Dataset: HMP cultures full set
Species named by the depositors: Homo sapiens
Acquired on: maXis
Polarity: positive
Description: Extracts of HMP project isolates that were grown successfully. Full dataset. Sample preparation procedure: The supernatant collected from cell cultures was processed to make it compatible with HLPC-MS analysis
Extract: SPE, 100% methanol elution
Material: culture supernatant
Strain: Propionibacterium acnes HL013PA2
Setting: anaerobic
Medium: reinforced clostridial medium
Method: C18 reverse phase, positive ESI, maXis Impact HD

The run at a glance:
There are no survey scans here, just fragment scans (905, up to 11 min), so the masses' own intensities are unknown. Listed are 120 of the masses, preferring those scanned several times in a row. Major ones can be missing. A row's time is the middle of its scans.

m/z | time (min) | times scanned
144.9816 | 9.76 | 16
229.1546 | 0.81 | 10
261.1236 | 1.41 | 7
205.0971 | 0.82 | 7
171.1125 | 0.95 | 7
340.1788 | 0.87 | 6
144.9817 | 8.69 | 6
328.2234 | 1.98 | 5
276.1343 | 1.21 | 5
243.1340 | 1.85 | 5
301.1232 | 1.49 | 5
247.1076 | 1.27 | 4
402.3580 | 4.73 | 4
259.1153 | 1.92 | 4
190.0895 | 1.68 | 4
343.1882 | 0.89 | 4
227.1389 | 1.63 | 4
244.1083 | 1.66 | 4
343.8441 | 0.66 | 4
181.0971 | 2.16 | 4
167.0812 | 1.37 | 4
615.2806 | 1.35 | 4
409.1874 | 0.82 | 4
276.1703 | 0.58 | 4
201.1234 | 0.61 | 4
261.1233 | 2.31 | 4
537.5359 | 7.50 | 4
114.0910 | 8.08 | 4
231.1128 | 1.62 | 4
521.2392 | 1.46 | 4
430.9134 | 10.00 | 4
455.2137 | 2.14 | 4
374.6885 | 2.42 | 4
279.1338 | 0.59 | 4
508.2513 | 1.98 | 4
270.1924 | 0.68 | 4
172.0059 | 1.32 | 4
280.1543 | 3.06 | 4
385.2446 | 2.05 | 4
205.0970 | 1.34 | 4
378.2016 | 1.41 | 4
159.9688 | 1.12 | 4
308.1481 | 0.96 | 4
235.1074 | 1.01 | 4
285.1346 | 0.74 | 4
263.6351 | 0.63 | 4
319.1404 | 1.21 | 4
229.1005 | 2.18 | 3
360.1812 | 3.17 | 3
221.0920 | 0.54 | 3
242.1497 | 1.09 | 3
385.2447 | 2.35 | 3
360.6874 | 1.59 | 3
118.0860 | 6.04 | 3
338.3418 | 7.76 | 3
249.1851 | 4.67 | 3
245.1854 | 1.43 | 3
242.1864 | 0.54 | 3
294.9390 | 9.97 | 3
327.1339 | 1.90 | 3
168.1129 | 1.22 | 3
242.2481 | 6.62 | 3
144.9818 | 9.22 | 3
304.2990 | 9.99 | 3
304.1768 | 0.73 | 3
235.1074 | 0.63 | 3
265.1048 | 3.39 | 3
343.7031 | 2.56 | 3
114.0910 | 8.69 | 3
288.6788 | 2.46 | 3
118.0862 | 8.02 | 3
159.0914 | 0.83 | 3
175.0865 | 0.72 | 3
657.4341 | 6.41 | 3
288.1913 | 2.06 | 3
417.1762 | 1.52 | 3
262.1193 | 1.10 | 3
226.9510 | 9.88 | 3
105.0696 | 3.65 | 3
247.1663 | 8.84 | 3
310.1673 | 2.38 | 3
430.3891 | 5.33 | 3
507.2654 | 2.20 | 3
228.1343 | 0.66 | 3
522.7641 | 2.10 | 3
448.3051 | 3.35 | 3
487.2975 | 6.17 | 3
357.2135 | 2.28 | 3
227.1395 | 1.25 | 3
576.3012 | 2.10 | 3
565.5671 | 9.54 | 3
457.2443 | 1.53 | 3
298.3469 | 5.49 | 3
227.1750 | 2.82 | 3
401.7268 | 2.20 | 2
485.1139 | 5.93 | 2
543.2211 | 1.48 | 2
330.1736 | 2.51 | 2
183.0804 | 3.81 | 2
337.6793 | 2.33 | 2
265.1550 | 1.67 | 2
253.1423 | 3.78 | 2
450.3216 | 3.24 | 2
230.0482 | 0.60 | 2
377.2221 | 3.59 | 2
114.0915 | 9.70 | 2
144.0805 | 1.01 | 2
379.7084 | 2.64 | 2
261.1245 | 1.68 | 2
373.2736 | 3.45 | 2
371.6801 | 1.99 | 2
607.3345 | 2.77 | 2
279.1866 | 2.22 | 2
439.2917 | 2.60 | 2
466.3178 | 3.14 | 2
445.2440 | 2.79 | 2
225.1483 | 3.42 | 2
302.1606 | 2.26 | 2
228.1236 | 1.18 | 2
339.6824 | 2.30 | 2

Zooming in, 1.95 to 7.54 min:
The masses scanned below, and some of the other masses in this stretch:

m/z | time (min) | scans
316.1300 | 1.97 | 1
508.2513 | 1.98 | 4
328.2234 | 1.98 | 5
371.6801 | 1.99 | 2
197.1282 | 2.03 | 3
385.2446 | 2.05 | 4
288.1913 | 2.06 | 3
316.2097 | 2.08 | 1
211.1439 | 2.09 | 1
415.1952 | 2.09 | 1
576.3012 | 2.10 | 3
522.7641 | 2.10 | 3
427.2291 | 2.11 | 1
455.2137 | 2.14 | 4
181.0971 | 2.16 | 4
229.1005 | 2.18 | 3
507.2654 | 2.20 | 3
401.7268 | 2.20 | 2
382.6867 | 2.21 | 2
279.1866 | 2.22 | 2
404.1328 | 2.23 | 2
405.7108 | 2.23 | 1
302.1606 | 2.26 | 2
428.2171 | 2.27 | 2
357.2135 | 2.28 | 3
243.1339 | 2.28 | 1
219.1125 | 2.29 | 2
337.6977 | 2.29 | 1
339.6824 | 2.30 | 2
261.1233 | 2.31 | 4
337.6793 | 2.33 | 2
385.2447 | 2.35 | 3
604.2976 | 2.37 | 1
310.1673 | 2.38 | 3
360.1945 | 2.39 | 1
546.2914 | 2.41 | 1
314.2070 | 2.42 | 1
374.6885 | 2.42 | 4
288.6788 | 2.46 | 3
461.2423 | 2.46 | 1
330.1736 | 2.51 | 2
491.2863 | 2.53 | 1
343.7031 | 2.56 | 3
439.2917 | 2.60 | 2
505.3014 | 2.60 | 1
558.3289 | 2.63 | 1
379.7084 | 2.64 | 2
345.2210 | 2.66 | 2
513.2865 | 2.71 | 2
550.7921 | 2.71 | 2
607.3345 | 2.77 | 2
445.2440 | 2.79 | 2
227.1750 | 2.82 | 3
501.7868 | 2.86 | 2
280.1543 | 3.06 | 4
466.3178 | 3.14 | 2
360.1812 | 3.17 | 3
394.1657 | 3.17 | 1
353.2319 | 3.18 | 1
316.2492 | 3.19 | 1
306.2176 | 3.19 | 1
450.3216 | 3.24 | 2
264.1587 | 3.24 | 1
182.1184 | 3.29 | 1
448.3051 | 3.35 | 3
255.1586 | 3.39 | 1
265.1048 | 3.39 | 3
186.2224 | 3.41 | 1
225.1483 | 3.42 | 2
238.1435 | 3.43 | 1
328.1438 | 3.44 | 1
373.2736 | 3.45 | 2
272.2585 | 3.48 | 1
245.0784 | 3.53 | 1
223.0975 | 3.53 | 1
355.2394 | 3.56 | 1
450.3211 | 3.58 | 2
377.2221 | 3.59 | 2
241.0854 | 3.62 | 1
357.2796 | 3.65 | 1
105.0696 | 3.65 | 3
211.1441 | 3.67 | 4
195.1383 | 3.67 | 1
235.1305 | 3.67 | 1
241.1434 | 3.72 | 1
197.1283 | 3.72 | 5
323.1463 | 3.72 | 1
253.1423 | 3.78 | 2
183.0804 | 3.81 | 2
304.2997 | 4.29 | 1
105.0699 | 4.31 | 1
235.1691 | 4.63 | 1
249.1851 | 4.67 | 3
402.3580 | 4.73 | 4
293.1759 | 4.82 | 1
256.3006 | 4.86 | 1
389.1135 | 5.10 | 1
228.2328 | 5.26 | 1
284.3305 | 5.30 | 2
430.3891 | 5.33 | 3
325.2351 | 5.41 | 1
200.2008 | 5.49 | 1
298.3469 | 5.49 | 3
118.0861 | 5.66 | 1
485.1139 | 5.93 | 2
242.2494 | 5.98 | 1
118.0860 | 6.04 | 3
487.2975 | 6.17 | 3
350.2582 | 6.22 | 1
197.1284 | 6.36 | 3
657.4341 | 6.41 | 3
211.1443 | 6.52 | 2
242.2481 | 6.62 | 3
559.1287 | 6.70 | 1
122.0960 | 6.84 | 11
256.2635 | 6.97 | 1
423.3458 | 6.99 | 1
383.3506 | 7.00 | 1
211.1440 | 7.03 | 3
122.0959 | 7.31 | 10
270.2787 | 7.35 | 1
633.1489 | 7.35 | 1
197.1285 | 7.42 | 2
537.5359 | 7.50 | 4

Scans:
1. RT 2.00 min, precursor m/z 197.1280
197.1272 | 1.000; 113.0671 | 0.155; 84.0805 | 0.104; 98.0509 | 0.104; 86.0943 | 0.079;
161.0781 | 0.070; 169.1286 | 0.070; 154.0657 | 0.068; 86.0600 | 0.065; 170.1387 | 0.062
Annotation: Best ion formula, uncertain: C10H17N2O2+. This scan alone may not settle the call.

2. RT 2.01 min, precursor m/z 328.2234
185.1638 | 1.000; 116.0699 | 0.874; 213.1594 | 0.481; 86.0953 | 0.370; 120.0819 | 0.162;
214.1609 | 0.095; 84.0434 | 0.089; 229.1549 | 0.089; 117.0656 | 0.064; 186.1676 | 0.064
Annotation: Ion C16H30N3O4+, likely [M+H]+ of C16H29N3O4; structure open. Confidence 0.96. Likely class: Carboxylic acids and derivatives.
Peak formulas, by exact mass:
  84.0434 C4H6NO+
  86.0953 C5H12N+
  116.0699 C5H10NO2+
  117.0656 C4H9N2O2+
  185.1638 C10H21N2O+
  213.1594 C11H21N2O2+
  229.1549 C11H21N2O3+ (C5H9NO lost)
Chance of each structure for C16H29N3O4 [M+H]+:
  Val-Leu-Pro, CC(C)CC(NC(=O)C(N)C(C)C)C(=O)N1CCCC1C(=O)O, p=0.29
  Val-Ile-Pro, CCC(C)C(NC(=O)C(N)C(C)C)C(=O)N1CCCC1C(=O)O, p=0.14
  Ile-Val-Pro, CCC(C)C(N)C(=O)NC(C(=O)N1CCCC1C(=O)O)C(C)C, p=0.06
  Leu-Val-Pro, CC(C)CC(N)C(=O)NC(C(=O)N1CCCC1C(=O)O)C(C)C, p=0.05
  not listed, p=0.46

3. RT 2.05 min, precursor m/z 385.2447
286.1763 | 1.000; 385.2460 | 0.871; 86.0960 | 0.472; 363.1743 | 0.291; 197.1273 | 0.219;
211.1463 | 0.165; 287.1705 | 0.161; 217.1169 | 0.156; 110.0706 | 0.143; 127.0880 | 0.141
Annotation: Ion C18H33N4O5+, likely [M+H]+ of C18H32N4O5; structure open. Confidence 0.93. Likely class: Polypeptides. This scan alone may not settle the call.
Peak formulas, by exact mass:
  86.0960 C5H12N+
  110.0706 C5H8N3+
  197.1273 C10H17N2O2+
  211.1463 C16H19+
  217.1169 C9H17N2O4+
  286.1763 C13H24N3O4+ (C5H9NO lost)
  287.1705 C12H23N4O4+ (C6H10O lost)
  385.2460 C18H33N4O5+ precursor
Chance of each structure for C18H32N4O5 [M+H]+:
  CC(C)CC(NC(=O)C1CCCN1C(=O)C(N)C(C)C)C(=O)NCC(=O)O (in silico), p=0.06
  CCC(C)C(NC(=O)C1CCCN1C(=O)C(N)C(C)C)C(=O)NCC(=O)O (in silico), p=0.06
  not listed, p=0.88

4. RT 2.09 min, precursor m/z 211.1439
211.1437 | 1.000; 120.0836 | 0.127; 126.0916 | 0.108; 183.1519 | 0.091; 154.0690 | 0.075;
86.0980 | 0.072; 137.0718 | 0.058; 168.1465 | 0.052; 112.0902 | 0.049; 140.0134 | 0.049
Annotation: Best ion formula, uncertain: C11H19N2O2+. May be an in-source fragment.

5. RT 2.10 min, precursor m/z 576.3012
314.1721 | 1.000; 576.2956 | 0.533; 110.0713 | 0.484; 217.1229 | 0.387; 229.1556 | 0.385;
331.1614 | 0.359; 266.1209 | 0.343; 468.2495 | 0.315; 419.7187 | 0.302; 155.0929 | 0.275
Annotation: Formula: undetermined. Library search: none.

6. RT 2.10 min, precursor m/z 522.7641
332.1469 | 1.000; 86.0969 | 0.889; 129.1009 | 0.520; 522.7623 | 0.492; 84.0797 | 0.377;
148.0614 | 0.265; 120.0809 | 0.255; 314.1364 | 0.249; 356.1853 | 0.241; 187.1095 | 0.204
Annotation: Fragments with one fitting formula: 120.0809 C8H10N+, 86.0969 C5H12N+, 84.0797 C5H10N+. Formula: undetermined. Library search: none.

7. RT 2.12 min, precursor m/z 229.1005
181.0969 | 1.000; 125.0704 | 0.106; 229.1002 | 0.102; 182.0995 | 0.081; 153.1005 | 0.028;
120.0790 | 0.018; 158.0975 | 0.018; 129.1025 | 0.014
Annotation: [M+H]+ of C10H16N2O2S; a weak lead is cyclo(methionylpropyl), CSCCC1NC(=O)C2CCCN2C1=O or something close to it. Confidence 0.59.
Peak formulas, by exact mass:
  125.0704 C6H9N2O+
  181.0969 C9H13N2O2+ (CH4S lost)
  229.1002 C10H17N2O2S+ precursor

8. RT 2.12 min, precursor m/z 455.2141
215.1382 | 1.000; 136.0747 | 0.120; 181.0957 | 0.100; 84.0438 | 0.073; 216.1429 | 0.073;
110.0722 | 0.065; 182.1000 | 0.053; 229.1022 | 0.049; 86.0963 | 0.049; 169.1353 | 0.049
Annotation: Best ion formula, uncertain: C20H31N4O8+. Confidence 0.89.
Peak formulas, by exact mass:
  84.0438 C4H6NO+
  86.0963 C5H12N+
  136.0747 C8H10NO+
  181.0957 C9H13N2O2+
  215.1382 C10H19N2O3+

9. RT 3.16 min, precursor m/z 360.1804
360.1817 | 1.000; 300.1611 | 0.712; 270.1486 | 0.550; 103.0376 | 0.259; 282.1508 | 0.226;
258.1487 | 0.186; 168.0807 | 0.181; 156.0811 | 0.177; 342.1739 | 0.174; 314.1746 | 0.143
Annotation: Ion C20H26NO5+, likely [M+H]+ of C20H25NO5; structure open. Confidence 0.85.
Peak formulas, by exact mass:
  103.0376 C4H7O3+
  156.0811 C11H10N+
  168.0807 C12H10N+
  258.1487 C16H20NO2+
  270.1486 C17H20NO2+ (C3H6O3 lost)
  314.1746 C19H24NO3+ (CH2O2 lost)
  360.1817 C20H26NO5+ precursor

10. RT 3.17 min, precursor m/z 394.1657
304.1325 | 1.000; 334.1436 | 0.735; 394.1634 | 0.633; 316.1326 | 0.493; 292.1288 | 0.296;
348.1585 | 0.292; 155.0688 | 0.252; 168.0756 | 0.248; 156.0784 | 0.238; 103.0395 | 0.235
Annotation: Best ion formula, uncertain: C23H24NO5+. Confidence 0.61.
Peak formulas, by exact mass:
  103.0395 C4H7O3+
  155.0688 C8H11O3+
  292.1288 C16H20O5+•
  304.1325 C20H18NO2+ (C3H6O3 lost)
  316.1326 C21H18NO2+ (C2H6O3 lost)
  334.1436 C21H20NO3+ (C2H4O2 lost)
  348.1585 C22H22NO3+ (CH2O2 lost)
  394.1634 C23H24NO5+ precursor

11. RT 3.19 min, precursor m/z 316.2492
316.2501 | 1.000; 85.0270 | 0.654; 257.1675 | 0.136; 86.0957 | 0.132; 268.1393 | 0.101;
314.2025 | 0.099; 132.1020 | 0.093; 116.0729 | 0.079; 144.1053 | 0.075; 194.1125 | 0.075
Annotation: Best ion formula, uncertain: C17H34NO4+. Confidence 0.87. Likely class: Fatty Acyls.
Peak formulas, by exact mass:
  85.0270 C4H5O2+
  86.0957 C5H12N+
  132.1020 C6H14NO2+
  316.2501 C17H34NO4+ precursor

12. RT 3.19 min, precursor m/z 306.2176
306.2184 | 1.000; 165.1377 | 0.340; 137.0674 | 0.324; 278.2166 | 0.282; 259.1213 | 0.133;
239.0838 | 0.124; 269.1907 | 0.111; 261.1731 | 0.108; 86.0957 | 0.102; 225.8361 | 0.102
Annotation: Fragments with one fitting formula: 86.0957 C5H12N+. Formula: undetermined. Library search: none.

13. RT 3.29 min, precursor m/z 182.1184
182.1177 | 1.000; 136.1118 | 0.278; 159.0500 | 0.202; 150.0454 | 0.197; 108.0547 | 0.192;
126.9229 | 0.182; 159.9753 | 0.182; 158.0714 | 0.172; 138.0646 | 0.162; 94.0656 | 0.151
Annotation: Ion C10H16NO2+, likely [M+H]+ of C10H15NO2; structure open.

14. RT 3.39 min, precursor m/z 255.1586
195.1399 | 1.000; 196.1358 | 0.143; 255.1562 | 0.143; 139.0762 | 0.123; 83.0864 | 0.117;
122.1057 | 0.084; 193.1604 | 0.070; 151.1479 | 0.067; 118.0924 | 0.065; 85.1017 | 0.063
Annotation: Ion formula C12H24NaO4+; adduct and structure open. This scan alone may not settle the call. Some main peaks are unassigned, so the spectrum may be mixed.

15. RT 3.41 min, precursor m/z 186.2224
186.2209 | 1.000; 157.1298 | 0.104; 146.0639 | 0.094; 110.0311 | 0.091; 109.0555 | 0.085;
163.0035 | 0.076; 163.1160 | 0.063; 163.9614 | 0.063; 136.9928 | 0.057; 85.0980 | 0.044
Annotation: Best ion formula, uncertain: C12H28N+. This scan alone may not settle the call.

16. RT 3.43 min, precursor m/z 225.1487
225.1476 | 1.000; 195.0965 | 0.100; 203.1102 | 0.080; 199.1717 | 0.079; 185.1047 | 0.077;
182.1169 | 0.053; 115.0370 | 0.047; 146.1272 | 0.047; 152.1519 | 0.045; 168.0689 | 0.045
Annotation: Fragments with one fitting formula: 146.1272 C6H16N3O+. Formula: undetermined. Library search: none.

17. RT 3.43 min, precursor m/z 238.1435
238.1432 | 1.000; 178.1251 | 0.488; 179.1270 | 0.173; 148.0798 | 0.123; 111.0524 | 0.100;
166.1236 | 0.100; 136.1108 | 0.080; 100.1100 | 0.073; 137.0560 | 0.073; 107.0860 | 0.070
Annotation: Ion formula C13H20NO3+; adduct and structure open. This scan alone may not settle the call.

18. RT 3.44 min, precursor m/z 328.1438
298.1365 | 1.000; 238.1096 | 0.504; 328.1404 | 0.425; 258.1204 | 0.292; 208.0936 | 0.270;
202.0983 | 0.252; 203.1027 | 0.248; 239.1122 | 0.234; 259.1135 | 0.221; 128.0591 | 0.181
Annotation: Formula: undetermined. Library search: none.

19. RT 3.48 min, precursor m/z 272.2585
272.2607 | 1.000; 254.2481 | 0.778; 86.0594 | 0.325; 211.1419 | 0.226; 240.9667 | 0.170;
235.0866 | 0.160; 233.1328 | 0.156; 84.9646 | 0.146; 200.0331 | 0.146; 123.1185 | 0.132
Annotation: Losses from the precursor: H2O to 254.2481. Formula candidates: C16H34NO2+, score 0.60. Top candidate: [M+H]+ of C16H33NO2. Under C16H34NO2+: peaks explained: 254.2481 C16H32NO+, 86.0594 C4H8NO+. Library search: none.

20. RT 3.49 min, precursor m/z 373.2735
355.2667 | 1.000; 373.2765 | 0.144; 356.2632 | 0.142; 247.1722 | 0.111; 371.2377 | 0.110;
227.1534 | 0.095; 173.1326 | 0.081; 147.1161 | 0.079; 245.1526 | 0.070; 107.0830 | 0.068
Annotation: Best ion formula, uncertain: C24H37O3+.

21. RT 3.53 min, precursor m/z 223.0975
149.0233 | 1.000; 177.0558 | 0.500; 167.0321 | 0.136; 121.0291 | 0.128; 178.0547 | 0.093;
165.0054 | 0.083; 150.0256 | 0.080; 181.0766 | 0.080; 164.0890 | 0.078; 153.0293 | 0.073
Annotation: [M+H]+ of C12H14O4, probably Diethyl phthalate, CCOC(=O)c1ccccc1C(=O)OCC. This scan alone may not settle the call. Confidence 0.79.
Peak formulas, by exact mass:
  121.0291 C7H5O2+
  149.0233 C8H5O3+ (C4H10O lost)
  167.0321 C8H7O4+ (C4H8 lost)
Chance of each structure for C12H14O4 [M+H]+:
  Diethyl phthalate, CCOC(=O)c1ccccc1C(=O)OCC, p=0.79
  not listed, p=0.21

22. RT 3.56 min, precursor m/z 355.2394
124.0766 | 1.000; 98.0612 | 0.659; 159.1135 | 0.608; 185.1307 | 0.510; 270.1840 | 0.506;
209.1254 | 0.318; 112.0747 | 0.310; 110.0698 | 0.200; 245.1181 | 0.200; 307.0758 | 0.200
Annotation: Best ion formula, uncertain: C22H31N2O2+. This scan alone may not settle the call.

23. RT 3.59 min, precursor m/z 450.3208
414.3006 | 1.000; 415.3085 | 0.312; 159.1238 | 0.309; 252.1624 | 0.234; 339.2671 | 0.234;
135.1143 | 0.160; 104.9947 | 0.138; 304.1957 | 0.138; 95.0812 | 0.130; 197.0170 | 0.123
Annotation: Ion C26H44NO5+, likely [M+H]+ of C26H43NO5; structure open. Confidence 0.73.
Peak formulas, by exact mass:
  339.2671 C24H35O+
  414.3006 C26H40NO3+ (2 H2O lost)
  415.3085 C26H41NO3+•

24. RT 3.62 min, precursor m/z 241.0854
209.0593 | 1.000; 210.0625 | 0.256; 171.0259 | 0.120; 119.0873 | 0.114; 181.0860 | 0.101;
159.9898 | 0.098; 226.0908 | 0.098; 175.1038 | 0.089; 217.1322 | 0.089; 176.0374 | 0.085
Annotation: Best ion formula, uncertain: C15H13O3+. Confidence 0.70.
Peak formulas, by exact mass:
  209.0593 C14H9O2+ (CH4O lost)
Chance of each structure for C15H12O3 [M+H]+:
  Methyl 2-benzoylbenzoate, COC(=O)c1ccccc1C(=O)c1ccccc1, p=0.38
  not listed, p=0.62

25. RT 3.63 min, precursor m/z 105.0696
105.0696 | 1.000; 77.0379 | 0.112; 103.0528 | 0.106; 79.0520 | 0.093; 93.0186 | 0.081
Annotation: Ion formula C8H9+; adduct and structure open. This scan alone may not settle the call.

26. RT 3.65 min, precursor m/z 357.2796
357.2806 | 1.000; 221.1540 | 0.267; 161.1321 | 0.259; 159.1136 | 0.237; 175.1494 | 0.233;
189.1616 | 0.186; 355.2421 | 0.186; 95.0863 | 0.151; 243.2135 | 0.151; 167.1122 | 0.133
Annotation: Ion formula C24H37O2+; adduct and structure open.

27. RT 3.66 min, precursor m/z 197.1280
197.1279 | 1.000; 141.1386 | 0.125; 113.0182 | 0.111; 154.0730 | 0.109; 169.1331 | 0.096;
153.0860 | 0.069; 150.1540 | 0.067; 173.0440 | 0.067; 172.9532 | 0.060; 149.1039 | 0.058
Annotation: Best ion formula, uncertain: C10H17N2O2+.

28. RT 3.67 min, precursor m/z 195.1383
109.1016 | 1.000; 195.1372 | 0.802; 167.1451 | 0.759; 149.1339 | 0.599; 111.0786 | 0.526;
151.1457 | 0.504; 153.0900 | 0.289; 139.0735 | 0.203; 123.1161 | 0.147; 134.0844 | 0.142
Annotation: Ion C12H19O2+, likely [M+H]+ of C12H18O2; structure open.

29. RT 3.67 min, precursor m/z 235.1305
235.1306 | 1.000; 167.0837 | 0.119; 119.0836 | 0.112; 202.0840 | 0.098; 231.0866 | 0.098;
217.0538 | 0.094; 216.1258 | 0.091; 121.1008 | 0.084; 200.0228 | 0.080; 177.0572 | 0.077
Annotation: Ion formula C12H20NaO3+; adduct and structure open. This ion alone may not settle the call.

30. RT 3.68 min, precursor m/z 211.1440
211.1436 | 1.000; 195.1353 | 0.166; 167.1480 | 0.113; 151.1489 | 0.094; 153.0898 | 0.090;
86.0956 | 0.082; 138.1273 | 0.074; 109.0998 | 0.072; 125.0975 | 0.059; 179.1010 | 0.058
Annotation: Best ion formula, uncertain: C11H19N2O2+.

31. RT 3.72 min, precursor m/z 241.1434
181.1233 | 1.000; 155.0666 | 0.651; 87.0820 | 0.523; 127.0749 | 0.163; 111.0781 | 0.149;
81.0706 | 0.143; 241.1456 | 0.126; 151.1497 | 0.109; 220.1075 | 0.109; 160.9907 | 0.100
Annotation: Best ion formula, uncertain: C13H21O4+. This scan alone may not settle the call.

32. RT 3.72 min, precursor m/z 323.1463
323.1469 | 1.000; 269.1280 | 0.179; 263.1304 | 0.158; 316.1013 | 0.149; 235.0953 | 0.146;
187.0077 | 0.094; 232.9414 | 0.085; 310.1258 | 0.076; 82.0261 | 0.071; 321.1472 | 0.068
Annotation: Best ion formula, uncertain: C15H24NaO6+. This ion alone may not settle the call.

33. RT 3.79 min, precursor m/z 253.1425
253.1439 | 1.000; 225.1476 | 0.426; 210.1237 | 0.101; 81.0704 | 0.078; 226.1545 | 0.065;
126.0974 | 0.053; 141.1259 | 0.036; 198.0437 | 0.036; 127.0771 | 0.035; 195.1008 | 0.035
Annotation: Losses from the precursor: CO to 225.1476. Fragments with one fitting formula: 81.0704 C6H9+. Formula candidates: C14H21O4+, score 0.48. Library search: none.

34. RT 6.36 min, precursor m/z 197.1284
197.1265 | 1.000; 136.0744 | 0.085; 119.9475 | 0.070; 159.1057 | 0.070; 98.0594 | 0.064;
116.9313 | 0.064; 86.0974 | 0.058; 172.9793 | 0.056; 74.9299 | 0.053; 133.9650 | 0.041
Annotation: Ion C10H17N2O2+, likely [M+H]+ of C10H16N2O2; structure open.

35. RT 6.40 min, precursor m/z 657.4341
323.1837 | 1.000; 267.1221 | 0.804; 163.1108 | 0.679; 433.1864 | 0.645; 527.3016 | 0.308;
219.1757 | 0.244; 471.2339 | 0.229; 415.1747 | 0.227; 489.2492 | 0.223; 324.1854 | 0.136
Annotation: [M+H]+ of C39H60O8; best candidate, uncertain: CC(C)(C)c1cc(CCC(=O)OCC(CO)(CO)COC(=O)CCc2cc(C(C)(C)C)c(O)c(C(C)(C)C)c2)cc(C(C)(C)C)c1O. Confidence 0.63. Likely class: Benzene and substituted derivatives.
Peak formulas, by exact mass:
  163.1108 C11H15O+
  267.1221 C14H19O5+
  323.1837 C18H27O5+
  415.1747 C23H27O7+
  433.1864 C23H29O8+
  471.2339 C27H35O7+
  489.2492 C27H37O8+
  527.3016 C31H43O7+
Chance of each structure for C39H60O8 [M+H]+:
  CC(C)(C)c1cc(CCC(=O)OCC(CO)(CO)COC(=O)CCc2cc(C(C)(C)C)c(O)c(C(C)(C)C)c2)cc(C(C)(C)C)c1O, p=0.63
  CC(C)(C)c1cc(CCC(=O)OCC(C)(COC(=O)CCc2cc(C(C)(C)C)c(O)c(C(C)(C)C)c2)C(O)O)cc(C(C)(C)C)c1O, p=0.07
  not listed, p=0.30

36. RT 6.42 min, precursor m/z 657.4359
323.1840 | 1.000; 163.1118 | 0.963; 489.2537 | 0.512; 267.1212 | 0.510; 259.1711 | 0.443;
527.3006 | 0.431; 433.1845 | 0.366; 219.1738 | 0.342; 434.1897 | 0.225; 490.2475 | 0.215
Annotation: [M+H]+ of C39H60O8; best candidate, uncertain: CC(C)(C)c1cc(CCC(=O)OCC(CO)(CO)COC(=O)CCc2cc(C(C)(C)C)c(O)c(C(C)(C)C)c2)cc(C(C)(C)C)c1O. Confidence 0.55. Likely class: Benzene and substituted derivatives.
Peak formulas, by exact mass:
  163.1118 C11H15O+
  219.1738 C15H23O+
  267.1212 C14H19O5+
  323.1840 C18H27O5+
  433.1845 C23H29O8+
  434.1897 C23H30O8+•
  527.3006 C31H43O7+
Chance of each structure for C39H60O8 [M+H]+:
  CC(C)(C)c1cc(CCC(=O)OCC(CO)(CO)COC(=O)CCc2cc(C(C)(C)C)c(O)c(C(C)(C)C)c2)cc(C(C)(C)C)c1O, p=0.55
  CC(C)(C)c1cc(CCC(=O)OCC(C)(COC(=O)CCc2cc(C(C)(C)C)c(O)c(C(C)(C)C)c2)C(O)O)cc(C(C)(C)C)c1O, p=0.04
  not listed, p=0.41

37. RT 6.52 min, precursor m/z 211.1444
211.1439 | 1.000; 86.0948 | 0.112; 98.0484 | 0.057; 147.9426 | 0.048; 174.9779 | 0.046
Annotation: Ion formula C11H19N2O2+; adduct and structure open. This scan alone may not settle the call.

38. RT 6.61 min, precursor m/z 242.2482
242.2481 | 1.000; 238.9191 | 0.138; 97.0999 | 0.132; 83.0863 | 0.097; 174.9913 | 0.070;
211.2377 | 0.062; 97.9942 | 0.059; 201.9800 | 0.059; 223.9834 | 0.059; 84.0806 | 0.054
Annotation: Ion C15H32NO+, likely [M+H]+ of C15H31NO; structure open.

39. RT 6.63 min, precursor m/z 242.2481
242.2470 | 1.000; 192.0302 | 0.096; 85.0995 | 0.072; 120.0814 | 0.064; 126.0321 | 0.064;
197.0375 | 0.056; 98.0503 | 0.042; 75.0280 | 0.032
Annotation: Best ion formula, uncertain: C15H32NO+. This scan alone may not settle the call.

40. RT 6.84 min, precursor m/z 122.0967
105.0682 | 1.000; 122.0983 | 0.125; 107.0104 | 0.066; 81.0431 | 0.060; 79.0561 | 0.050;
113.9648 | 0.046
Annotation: Ion formula C8H12N+; adduct and structure open. This scan alone may not settle the call.

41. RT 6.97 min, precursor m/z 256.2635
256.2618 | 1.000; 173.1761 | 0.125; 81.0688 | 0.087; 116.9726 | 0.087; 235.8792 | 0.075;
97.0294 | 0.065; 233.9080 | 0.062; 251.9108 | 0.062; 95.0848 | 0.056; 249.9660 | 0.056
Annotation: Best ion formula, uncertain: C16H34NO+.

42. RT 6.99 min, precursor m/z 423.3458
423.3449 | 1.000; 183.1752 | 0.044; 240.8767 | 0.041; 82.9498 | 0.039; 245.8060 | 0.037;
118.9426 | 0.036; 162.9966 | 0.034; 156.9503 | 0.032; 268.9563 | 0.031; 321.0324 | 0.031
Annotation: Best ion formula, uncertain: C24H48NaO4+. This ion alone may not settle the call.

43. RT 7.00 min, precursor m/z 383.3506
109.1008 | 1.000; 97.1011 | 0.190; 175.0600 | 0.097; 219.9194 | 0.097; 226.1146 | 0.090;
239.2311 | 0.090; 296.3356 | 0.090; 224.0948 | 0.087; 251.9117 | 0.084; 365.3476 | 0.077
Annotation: Best ion formula, uncertain: C24H47O3+. Confidence 0.58.
Peak formulas, by exact mass:
  97.1011 C7H13+
  109.1008 C8H13+
Chance of each structure for C24H46O3 [M+H]+:
  4-(oxolan-2-yl)butan-2-yl hexadecanoate, CCCCCCCCCCCCCCCC(=O)OC(C)CCC1CCCO1, p=0.06
  not listed, p=0.94

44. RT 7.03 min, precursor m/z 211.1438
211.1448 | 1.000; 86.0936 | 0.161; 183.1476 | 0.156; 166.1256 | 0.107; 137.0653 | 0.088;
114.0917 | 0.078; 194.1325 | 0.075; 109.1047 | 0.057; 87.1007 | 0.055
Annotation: Ion formula C11H19N2O2+; adduct and structure open.

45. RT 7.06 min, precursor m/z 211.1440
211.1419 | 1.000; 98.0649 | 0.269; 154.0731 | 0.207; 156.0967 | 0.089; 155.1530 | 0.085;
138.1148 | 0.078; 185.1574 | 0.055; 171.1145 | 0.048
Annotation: Best ion formula, uncertain: C11H19N2O2+.

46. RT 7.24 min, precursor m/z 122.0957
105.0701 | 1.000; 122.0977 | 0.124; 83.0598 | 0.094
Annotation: Ion formula C8H12N+; adduct and structure open. Confidence 0.94. Likely class: Benzene and substituted derivatives. This scan alone may not settle the call.
Peak formulas, by exact mass:
  105.0701 C8H9+ (NH3 lost)

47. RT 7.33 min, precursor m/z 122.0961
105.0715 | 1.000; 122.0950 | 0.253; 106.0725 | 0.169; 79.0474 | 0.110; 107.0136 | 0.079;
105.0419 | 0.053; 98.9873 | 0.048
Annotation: Ion formula C8H12N+; adduct and structure open. This scan alone may not settle the call.

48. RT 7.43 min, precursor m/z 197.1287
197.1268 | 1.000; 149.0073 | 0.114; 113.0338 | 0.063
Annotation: Best ion formula, uncertain: C10H17N2O2+. This scan alone may not settle the call.

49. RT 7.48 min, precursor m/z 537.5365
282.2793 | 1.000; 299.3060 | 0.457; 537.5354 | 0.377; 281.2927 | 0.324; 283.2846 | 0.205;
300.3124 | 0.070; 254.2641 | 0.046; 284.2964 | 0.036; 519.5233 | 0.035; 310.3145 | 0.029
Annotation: [M+H]+ of C34H68N2O2; a weak lead is N-[2-(hexadecanoylamino)ethyl]hexadecanamide, CCCCCCCCCCCCCCCC(=O)NCCNC(=O)CCCCCCCCCCCCCCC or something close to it. Confidence 0.66. Likely class: Fatty Acyls.
Peak formulas, by exact mass:
  281.2927 C18H37N2+
  282.2793 C18H36NO+
  299.3060 C18H39N2O+
  537.5354 C34H69N2O2+ precursor

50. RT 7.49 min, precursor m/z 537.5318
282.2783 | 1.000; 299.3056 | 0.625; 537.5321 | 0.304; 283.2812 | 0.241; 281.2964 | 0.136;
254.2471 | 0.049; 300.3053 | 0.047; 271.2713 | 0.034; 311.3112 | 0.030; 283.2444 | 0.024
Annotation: [M+H]+ of C34H68N2O2; a weak lead is N-[2-(hexadecanoylamino)ethyl]hexadecanamide, CCCCCCCCCCCCCCCC(=O)NCCNC(=O)CCCCCCCCCCCCCCC or something close to it. This scan alone may not settle the call. Confidence 0.63.
Peak formulas, by exact mass:
  254.2471 C16H32NO+
  281.2964 C18H37N2+
  282.2783 C18H36NO+
  299.3056 C18H39N2O+
  537.5321 C34H69N2O2+ precursor

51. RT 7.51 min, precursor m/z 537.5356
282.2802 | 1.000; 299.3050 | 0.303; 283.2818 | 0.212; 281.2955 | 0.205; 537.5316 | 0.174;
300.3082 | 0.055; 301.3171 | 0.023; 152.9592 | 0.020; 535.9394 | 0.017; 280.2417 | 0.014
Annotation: [M+H]+ of C34H68N2O2; a weak lead is N-[2-(hexadecanoylamino)ethyl]hexadecanamide, CCCCCCCCCCCCCCCC(=O)NCCNC(=O)CCCCCCCCCCCCCCC or something close to it. Confidence 0.68. Likely class: Fatty Acyls.
Peak formulas, by exact mass:
  281.2955 C18H37N2+
  282.2802 C18H36NO+
  299.3050 C18H39N2O+
  537.5316 C34H69N2O2+ precursor

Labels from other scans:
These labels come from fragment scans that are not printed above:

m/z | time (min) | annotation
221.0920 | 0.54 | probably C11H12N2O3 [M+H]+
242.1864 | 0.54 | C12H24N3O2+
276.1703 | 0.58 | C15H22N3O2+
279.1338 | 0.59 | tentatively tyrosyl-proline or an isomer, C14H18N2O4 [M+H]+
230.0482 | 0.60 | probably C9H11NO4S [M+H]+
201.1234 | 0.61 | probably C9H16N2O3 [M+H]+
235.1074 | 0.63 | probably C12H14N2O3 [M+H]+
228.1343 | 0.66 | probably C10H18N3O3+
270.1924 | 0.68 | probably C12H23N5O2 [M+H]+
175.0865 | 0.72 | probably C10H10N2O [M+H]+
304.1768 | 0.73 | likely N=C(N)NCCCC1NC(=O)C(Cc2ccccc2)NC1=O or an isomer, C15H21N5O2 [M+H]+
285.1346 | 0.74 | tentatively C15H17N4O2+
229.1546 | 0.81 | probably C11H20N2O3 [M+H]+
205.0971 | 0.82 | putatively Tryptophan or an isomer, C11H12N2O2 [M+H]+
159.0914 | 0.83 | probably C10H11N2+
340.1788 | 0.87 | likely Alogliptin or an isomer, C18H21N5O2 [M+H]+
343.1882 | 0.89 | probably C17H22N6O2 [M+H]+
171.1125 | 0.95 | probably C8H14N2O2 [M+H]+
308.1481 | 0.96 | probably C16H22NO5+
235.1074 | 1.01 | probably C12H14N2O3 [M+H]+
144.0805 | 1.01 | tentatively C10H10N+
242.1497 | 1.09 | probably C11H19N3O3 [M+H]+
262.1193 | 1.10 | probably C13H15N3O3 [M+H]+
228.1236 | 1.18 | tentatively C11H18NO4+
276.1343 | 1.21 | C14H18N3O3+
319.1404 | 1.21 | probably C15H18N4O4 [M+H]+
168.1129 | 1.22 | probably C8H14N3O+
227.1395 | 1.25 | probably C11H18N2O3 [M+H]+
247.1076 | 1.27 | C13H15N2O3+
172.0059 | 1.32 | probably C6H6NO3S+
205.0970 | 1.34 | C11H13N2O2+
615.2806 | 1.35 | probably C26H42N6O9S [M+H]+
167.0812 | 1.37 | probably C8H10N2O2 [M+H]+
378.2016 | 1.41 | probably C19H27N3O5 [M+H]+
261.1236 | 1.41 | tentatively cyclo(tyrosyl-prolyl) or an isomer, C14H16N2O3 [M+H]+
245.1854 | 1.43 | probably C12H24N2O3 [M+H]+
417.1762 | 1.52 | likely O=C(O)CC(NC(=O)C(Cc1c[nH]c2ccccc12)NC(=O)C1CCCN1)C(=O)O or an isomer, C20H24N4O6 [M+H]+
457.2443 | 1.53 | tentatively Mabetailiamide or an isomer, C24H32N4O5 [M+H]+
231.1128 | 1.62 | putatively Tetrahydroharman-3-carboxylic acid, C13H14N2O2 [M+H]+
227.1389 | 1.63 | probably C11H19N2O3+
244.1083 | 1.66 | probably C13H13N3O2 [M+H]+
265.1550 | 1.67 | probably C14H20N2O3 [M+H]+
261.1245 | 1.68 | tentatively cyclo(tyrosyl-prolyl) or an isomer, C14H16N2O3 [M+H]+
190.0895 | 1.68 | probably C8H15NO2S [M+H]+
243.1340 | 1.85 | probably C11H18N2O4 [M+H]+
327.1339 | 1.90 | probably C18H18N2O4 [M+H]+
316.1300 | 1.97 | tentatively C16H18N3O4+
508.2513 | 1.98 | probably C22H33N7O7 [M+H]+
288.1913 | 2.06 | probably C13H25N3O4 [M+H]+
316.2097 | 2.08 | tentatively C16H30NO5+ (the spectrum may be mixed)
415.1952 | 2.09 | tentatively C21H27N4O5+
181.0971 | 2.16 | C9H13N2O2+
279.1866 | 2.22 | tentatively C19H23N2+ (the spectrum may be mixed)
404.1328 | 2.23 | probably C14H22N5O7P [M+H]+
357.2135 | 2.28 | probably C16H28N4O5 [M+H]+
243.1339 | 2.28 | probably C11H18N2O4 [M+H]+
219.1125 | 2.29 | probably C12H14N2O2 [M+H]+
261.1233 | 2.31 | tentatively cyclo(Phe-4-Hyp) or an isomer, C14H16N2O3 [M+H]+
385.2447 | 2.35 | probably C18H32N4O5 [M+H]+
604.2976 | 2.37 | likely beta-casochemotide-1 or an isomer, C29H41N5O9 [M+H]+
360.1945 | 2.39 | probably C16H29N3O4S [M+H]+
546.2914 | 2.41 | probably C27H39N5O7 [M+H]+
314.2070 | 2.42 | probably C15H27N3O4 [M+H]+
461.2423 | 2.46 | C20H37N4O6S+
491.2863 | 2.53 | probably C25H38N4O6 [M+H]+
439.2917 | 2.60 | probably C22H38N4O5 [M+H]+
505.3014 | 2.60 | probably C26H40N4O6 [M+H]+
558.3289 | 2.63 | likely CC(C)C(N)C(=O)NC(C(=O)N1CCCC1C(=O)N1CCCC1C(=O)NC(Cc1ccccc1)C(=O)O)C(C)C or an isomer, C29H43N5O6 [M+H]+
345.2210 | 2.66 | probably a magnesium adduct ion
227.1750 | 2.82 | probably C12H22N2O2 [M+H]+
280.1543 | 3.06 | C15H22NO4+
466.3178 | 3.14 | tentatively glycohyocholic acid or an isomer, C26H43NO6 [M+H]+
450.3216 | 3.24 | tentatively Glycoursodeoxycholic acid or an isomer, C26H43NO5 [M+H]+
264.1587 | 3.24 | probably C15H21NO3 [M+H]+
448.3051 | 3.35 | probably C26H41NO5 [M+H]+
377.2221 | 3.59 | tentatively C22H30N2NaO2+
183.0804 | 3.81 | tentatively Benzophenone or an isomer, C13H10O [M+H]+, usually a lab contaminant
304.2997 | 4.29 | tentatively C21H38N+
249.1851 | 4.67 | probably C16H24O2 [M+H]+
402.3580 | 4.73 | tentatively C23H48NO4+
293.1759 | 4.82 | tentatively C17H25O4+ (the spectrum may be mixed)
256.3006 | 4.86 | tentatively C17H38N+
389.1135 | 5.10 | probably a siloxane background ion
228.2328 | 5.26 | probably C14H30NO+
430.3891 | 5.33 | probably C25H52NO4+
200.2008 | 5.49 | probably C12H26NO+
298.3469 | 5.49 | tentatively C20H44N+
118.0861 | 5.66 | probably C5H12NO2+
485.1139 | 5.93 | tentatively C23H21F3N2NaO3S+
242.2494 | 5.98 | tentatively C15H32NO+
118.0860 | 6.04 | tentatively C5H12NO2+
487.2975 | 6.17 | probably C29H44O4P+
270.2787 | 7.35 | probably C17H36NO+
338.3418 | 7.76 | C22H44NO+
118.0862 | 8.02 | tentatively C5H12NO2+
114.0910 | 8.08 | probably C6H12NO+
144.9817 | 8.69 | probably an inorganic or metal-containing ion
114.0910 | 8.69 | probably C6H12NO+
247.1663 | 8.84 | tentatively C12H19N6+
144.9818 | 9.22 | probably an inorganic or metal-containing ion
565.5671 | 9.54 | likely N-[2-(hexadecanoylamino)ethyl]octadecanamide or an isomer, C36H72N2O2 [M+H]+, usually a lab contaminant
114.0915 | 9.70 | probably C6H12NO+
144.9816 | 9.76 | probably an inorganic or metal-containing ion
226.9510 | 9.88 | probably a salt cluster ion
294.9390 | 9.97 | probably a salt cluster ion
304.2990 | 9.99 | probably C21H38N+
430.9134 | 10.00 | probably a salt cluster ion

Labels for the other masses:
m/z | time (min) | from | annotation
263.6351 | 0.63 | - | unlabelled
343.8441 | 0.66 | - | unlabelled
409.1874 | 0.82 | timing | probably [2M+H]+ of the molecule that gives 205.0971 (putatively Tryptophan or an isomer)
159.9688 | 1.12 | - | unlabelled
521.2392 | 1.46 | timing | probably [2M+H]+ of the molecule that gives 261.1236 (tentatively cyclo(tyrosyl-prolyl) or an isomer)
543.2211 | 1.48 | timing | probably [2M+Na]+ of the molecule that gives 261.1236 (tentatively cyclo(tyrosyl-prolyl) or an isomer)
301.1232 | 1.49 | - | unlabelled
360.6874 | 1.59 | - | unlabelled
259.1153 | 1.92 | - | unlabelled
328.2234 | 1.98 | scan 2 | probably C16H29N3O4 [M+H]+
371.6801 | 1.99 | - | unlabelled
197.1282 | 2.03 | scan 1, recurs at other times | tentatively C10H17N2O2+ (perhaps background, or a peak's tail)
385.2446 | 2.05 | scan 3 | probably C18H32N4O5 [M+H]+
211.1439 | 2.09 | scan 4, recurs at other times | tentatively C11H19N2O2+ (perhaps background, or a peak's tail)
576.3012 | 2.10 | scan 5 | unlabelled
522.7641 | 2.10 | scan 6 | unlabelled
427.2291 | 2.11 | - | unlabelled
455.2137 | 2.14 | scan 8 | tentatively C20H31N4O8+
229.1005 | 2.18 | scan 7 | tentatively cyclo(methionylpropyl) or an isomer, C10H16N2O2S [M+H]+
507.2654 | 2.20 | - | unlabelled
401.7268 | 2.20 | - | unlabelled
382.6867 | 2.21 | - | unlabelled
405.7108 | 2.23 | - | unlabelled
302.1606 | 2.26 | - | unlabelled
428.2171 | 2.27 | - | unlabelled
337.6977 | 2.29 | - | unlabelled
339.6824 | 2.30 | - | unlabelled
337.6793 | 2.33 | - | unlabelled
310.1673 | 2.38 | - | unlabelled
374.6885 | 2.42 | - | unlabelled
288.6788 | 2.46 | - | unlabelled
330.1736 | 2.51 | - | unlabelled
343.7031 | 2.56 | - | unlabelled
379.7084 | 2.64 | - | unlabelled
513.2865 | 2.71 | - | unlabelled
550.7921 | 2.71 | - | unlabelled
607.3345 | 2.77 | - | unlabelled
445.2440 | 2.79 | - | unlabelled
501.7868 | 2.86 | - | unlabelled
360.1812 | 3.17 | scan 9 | probably C20H25NO5 [M+H]+
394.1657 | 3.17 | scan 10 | tentatively C23H24NO5+
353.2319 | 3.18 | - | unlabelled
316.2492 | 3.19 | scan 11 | tentatively C17H34NO4+
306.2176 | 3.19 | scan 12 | unlabelled
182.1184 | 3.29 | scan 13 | probably C10H15NO2 [M+H]+
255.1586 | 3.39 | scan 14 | probably C12H24NaO4+ (the spectrum may be mixed)
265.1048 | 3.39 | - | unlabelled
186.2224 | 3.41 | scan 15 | tentatively C12H28N+
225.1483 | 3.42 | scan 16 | unlabelled
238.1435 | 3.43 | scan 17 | probably C13H20NO3+
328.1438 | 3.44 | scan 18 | unlabelled
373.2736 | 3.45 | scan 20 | tentatively C24H37O3+
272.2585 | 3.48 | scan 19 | unlabelled
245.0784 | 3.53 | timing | probably [M+Na]+ of the molecule that gives 223.0975 (likely Diethyl phthalate), usually a lab contaminant
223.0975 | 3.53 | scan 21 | likely Diethyl phthalate, C12H14O4 [M+H]+, usually a lab contaminant
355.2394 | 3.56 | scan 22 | tentatively C22H31N2O2+
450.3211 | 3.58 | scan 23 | probably C26H43NO5 [M+H]+
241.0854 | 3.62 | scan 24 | tentatively C15H13O3+
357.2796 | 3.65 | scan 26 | probably C24H37O2+
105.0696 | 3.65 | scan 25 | probably C8H9+
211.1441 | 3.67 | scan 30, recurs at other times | tentatively C11H19N2O2+ (perhaps background, or a peak's tail)
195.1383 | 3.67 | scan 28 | probably C12H18O2 [M+H]+
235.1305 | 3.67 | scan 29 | probably C12H20NaO3+
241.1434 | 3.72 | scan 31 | tentatively C13H21O4+
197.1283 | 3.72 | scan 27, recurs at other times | tentatively C10H17N2O2+ (perhaps background, or a peak's tail)
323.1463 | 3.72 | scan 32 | tentatively C15H24NaO6+
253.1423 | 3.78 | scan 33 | unlabelled
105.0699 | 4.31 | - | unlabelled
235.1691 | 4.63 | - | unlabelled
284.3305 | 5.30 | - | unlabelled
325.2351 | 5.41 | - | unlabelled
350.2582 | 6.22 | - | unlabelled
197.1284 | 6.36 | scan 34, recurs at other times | probably C10H16N2O2 [M+H]+ (perhaps background, or a peak's tail)
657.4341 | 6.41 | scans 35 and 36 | tentatively CC(C)(C)c1cc(CCC(=O)OCC(CO)(CO)COC(=O)CCc2cc(C(C)(C)C)c(O)c(C(C)(C)C)c2)cc(C(C)(C)C)c1O, C39H60O8 [M+H]+, usually a lab contaminant
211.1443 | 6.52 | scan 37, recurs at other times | probably C11H19N2O2+ (perhaps background, or a peak's tail)
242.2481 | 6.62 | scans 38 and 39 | probably C15H31NO [M+H]+
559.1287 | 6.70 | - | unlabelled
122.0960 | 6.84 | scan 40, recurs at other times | probably C8H12N+ (perhaps background, or a peak's tail)
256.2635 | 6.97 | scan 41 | tentatively C16H34NO+
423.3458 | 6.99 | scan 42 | tentatively C24H48NaO4+
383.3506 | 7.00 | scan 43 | tentatively C24H47O3+
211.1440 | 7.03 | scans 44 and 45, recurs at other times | probably C11H19N2O2+ (perhaps background, or a peak's tail)
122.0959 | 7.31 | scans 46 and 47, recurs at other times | probably C8H12N+ (perhaps background, or a peak's tail)
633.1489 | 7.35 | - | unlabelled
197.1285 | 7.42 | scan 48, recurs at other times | tentatively C10H17N2O2+ (perhaps background, or a peak's tail)
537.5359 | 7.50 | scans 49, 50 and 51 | tentatively N-[2-(hexadecanoylamino)ethyl]hexadecanamide or an isomer, C34H68N2O2 [M+H]+, usually a lab contaminant

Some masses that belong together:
- At 0.82 min, 2 masses probably come from one molecule, putatively Tryptophan or an isomer (C11H12N2O2): 205.0971 [M+H]+ and 409.1874 [2M+H]+.
- At 1.41 min, 3 masses probably come from one molecule, tentatively cyclo(tyrosyl-prolyl) or an isomer (C14H16N2O3): 261.1236 [M+H]+, 521.2392 [2M+H]+ and 543.2211 [2M+Na]+.
- At 3.53 min, 2 masses probably come from one molecule, likely Diethyl phthalate (C12H14O4), usually a lab contaminant: 223.0975 [M+H]+ and 245.0784 [M+Na]+.